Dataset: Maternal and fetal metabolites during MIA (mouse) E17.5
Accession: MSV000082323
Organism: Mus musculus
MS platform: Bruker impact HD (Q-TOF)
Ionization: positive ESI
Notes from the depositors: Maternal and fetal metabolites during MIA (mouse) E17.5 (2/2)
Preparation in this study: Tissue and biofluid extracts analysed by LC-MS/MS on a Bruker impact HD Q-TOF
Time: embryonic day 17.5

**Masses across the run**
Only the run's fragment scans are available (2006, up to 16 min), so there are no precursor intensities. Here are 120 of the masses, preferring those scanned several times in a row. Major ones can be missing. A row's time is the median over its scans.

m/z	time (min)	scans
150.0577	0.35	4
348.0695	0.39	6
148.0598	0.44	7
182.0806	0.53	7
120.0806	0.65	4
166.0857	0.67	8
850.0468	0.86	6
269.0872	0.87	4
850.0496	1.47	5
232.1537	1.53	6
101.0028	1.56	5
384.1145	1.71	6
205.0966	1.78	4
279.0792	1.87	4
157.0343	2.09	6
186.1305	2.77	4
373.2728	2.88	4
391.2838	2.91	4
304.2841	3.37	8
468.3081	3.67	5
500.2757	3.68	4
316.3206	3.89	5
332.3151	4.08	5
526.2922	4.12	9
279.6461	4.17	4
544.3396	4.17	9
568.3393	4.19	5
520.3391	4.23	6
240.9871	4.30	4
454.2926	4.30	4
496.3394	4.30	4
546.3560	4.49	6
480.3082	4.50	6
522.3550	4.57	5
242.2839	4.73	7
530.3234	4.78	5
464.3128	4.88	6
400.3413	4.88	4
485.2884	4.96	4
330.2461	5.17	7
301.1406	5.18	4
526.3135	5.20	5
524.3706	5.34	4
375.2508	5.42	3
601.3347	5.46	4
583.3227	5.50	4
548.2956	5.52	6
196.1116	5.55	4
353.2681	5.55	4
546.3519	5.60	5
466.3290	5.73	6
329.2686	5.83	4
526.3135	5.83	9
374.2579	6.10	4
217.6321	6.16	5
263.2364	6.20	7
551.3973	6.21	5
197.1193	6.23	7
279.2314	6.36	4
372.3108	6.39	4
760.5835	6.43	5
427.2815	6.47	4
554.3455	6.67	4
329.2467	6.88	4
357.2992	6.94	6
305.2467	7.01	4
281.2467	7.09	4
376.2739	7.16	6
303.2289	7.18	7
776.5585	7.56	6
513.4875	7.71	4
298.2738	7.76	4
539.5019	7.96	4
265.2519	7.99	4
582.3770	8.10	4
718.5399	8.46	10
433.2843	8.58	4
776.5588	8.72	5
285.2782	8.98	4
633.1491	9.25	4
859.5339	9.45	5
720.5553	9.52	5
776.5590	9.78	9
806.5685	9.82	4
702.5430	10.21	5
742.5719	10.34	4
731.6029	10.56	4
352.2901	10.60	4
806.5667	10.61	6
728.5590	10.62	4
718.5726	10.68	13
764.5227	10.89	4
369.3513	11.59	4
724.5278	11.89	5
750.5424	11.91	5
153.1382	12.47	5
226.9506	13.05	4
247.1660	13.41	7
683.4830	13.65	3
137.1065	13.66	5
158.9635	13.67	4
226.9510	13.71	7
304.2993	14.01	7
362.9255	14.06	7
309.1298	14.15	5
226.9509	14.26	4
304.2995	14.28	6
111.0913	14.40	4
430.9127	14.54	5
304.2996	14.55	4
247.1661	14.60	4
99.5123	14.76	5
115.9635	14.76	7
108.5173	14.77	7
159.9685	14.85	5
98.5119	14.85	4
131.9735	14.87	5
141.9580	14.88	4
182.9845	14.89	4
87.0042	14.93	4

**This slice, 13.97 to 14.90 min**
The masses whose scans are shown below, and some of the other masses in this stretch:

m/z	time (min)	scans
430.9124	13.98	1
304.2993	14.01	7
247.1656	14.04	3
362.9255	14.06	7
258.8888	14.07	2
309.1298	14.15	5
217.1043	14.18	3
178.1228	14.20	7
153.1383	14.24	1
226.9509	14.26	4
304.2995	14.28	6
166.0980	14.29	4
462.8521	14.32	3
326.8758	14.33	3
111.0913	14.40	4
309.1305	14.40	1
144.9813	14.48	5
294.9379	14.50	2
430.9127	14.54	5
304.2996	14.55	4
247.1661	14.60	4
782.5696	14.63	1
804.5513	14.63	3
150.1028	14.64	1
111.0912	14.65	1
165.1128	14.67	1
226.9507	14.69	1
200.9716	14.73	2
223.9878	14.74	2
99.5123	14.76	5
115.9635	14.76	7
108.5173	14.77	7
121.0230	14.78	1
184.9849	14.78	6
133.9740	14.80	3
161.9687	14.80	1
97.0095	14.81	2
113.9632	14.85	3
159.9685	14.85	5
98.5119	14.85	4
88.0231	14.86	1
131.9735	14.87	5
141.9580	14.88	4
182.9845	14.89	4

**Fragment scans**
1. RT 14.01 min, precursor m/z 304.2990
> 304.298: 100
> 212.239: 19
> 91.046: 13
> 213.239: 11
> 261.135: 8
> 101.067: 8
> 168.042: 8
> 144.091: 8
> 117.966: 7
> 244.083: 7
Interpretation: Best ion formula, uncertain: C21H38N+.

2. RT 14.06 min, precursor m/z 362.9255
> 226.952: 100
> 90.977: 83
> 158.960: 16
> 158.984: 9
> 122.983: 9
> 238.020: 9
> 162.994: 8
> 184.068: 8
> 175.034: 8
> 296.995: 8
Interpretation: Likely salt cluster ion.

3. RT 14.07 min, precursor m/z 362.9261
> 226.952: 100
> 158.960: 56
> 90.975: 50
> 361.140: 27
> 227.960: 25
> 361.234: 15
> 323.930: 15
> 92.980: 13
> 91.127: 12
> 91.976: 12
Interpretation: Likely salt cluster ion.

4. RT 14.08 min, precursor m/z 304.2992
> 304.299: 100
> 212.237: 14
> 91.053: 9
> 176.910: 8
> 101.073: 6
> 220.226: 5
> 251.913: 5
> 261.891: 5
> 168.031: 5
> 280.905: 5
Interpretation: The ion is C21H38N+.

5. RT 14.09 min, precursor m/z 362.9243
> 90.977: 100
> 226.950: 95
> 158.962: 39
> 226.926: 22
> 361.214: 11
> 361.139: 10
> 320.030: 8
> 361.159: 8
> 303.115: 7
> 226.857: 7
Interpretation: Likely salt cluster ion.

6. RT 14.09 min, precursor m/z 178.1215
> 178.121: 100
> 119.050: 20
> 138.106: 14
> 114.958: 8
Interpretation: Best ion formula, uncertain: C11H16NO+. This scan alone may not settle the call.

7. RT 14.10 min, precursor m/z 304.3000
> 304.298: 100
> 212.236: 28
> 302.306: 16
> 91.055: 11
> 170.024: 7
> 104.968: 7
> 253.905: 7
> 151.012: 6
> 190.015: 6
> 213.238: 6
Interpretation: [M]+ of C21H38N; a weak lead is Benzododecinium, CCCCCCCCCCCC[N+](C)(C)Cc1ccccc1 or something close to it.

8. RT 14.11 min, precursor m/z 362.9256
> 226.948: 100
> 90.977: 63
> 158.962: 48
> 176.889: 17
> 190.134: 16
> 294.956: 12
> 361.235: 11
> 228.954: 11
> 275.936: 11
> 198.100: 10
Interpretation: Likely salt cluster ion.

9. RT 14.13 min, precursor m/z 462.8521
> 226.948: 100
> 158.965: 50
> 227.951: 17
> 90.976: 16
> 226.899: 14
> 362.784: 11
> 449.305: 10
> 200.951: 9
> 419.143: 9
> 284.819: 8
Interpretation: Likely inorganic or metal-containing ion. This scan alone may not settle the call.

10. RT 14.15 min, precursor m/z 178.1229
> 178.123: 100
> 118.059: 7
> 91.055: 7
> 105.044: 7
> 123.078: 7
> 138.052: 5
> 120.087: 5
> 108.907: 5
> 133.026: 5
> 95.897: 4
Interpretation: Best ion formula, uncertain: C11H16NO+. This scan alone may not settle the call.

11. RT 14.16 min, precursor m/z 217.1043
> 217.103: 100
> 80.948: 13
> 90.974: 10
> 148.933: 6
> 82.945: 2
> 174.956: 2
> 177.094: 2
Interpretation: Likely inorganic or metal-containing ion.

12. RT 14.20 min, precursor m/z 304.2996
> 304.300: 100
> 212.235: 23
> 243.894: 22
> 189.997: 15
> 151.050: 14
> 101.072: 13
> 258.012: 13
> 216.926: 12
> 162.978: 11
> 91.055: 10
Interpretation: The ion is C21H38N+.

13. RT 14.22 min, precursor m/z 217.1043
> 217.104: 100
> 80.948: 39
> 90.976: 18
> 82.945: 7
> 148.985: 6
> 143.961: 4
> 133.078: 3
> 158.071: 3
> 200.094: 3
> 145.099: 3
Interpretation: Likely inorganic or metal-containing ion.

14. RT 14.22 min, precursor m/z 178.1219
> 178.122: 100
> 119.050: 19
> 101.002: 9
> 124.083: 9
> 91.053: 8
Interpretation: The ion is C11H16NO+.

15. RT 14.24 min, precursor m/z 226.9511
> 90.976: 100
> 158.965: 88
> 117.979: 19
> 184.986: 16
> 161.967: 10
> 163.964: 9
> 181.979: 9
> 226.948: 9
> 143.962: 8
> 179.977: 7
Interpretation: Likely salt cluster ion.

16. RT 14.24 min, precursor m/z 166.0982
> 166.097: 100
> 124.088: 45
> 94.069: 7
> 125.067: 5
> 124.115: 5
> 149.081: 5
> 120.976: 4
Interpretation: Best ion formula, uncertain: C8H12N3O+. This scan alone may not settle the call.

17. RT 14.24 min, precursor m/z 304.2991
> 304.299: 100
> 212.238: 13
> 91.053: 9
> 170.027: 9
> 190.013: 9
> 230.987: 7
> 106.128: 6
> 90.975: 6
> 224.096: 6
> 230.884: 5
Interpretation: Best ion formula, uncertain: C21H38N+. This scan alone may not settle the call.

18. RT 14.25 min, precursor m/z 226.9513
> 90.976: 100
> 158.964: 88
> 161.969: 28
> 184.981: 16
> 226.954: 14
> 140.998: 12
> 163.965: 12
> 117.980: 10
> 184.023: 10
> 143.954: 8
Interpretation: Likely salt cluster ion.

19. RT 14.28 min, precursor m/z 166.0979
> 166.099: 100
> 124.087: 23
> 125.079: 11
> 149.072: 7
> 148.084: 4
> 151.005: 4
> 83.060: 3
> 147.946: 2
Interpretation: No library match. No confident formula. Mass differences fit NH3 to 149.072, C2H2O to 124.087. Fragments with one fitting formula: 83.060 C4H7N2+.

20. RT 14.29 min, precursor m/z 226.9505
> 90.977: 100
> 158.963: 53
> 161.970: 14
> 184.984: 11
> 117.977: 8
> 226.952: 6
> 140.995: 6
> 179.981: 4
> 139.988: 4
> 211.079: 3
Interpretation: Likely salt cluster ion.

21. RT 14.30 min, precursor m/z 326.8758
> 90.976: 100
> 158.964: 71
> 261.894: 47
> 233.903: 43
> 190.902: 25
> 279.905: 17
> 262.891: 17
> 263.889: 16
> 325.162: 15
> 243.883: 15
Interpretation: Likely inorganic or metal-containing ion.

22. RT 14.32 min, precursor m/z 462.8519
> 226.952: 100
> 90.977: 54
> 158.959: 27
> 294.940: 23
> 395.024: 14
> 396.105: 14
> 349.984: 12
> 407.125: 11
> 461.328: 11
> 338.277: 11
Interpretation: Likely inorganic or metal-containing ion. This scan alone may not settle the call.

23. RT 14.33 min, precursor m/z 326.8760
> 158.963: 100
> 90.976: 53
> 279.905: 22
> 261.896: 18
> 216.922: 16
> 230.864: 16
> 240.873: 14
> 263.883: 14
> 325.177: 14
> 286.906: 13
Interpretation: Likely inorganic or metal-containing ion.

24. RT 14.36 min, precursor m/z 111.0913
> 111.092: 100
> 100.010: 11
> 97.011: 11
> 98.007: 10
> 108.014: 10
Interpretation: Best ion formula, uncertain: C6H11N2+.

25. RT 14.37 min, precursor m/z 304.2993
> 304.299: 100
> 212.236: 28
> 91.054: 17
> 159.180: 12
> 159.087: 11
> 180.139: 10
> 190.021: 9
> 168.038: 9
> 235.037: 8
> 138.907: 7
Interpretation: Likely Benzododecinium, CCCCCCCCCCCC[N+](C)(C)Cc1ccccc1 or a close isomer (C21H38N, [M]+).

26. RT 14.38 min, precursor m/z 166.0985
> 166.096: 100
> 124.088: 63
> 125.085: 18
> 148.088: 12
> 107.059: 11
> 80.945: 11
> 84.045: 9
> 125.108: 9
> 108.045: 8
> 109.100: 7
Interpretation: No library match. No confident formula. Mass differences fit H2O to 148.088, C2H2O to 124.088. Fragments with one fitting formula: 109.100 C8H13+, 84.045 C4H6NO+.

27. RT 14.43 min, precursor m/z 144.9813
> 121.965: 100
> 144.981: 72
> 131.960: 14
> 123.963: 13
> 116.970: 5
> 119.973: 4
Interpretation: Likely inorganic or metal-containing ion.

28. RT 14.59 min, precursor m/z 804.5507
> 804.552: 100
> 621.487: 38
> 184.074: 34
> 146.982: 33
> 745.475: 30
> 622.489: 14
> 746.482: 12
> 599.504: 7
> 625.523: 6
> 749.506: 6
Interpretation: The ion is C44H80NNaO8P+.
Peaks: 146.982 = C2H5NaO4P+ | 621.487 = C41H65O4+ | 745.475 = C41H71NaO8P+ | 746.482 = C41H72NaO8P+• | 804.552 = C44H80NNaO8P+ precursor

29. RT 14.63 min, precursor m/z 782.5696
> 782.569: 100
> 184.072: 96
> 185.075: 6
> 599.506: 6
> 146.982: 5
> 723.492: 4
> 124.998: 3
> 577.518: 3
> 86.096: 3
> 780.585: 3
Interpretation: The ion is C42H82NNaO8P+.
Peaks: 723.492 = C39H73NaO8P+ | 782.569 = C42H82NNaO8P+ precursor

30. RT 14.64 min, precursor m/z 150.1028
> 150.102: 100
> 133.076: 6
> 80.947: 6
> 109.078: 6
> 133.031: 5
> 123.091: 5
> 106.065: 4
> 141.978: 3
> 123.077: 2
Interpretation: Best ion formula, uncertain: C8H12N3+.

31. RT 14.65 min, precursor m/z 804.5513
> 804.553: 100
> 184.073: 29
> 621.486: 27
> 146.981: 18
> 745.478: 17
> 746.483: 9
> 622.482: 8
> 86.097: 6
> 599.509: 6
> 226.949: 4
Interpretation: The ion is C44H80NNaO8P+.
Peaks: 86.097 = C5H12N+ | 146.981 = C2H5NaO4P+ | 745.478 = C41H71NaO8P+ | 746.483 = C41H72NaO8P+• | 804.553 = C44H80NNaO8P+ precursor

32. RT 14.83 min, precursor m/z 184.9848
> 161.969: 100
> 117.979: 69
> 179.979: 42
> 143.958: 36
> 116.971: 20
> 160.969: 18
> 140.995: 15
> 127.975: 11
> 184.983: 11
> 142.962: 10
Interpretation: Likely inorganic or metal-containing ion.

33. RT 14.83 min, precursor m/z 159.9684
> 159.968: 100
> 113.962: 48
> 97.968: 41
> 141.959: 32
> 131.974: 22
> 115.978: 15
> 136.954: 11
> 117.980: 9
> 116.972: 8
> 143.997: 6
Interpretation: Likely inorganic or metal-containing ion.

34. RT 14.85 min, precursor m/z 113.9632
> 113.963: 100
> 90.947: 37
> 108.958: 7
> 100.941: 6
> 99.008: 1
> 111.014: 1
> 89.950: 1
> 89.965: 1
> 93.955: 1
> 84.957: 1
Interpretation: Likely inorganic or metal-containing ion.

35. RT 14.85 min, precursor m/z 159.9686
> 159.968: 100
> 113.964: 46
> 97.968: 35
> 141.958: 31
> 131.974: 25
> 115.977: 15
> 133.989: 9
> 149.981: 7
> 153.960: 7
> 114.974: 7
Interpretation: Likely inorganic or metal-containing ion.

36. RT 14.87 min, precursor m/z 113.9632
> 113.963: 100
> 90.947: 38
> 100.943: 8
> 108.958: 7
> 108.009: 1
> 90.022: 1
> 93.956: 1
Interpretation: Likely inorganic or metal-containing ion.

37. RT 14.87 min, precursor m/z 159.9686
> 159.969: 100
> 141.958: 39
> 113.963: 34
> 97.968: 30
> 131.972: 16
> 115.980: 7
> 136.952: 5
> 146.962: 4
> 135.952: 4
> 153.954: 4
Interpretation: Likely inorganic or metal-containing ion.

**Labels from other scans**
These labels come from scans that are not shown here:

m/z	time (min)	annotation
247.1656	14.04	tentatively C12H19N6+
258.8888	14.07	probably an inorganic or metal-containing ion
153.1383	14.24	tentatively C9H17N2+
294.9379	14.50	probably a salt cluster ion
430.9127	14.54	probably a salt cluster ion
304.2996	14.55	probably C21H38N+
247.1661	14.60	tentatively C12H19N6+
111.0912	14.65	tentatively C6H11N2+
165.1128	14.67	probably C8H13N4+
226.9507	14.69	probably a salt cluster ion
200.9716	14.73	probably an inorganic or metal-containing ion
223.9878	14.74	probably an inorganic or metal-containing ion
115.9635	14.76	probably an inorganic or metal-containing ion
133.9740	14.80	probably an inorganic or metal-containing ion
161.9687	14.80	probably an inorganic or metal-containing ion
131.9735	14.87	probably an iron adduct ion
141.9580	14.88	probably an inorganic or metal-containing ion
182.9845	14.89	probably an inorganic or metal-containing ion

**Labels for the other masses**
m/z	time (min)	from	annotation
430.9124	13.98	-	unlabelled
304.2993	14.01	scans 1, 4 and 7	tentatively Benzododecinium or an isomer, C21H38N [M]+, usually a lab contaminant
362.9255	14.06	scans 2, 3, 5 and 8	probably a salt cluster ion
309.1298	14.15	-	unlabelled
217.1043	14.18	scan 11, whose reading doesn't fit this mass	unlabelled
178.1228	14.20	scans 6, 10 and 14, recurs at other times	tentatively C11H16NO+ (perhaps background, or a peak's tail)
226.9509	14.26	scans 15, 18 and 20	probably a salt cluster ion
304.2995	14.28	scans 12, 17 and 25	likely Benzododecinium or an isomer, C21H38N [M]+, usually a lab contaminant
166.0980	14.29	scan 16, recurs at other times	tentatively C8H12N3O+ (perhaps background, or a peak's tail)
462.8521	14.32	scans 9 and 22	probably an inorganic or metal-containing ion
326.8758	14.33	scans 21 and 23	probably an inorganic or metal-containing ion
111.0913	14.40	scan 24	tentatively C6H11N2+
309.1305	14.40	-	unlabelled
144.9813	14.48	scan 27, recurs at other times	probably an inorganic or metal-containing ion (perhaps background, or a peak's tail)
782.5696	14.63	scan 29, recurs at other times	C42H82NNaO8P+ (perhaps background, or a peak's tail)
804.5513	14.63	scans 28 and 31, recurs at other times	C44H80NNaO8P+ (perhaps background, or a peak's tail)
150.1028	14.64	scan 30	tentatively C8H12N3+
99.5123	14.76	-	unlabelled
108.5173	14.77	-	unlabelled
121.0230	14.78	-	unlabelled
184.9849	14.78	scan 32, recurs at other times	probably an inorganic or metal-containing ion (perhaps background, or a peak's tail)
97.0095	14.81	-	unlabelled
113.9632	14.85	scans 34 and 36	probably an inorganic or metal-containing ion
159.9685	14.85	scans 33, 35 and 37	probably an inorganic or metal-containing ion
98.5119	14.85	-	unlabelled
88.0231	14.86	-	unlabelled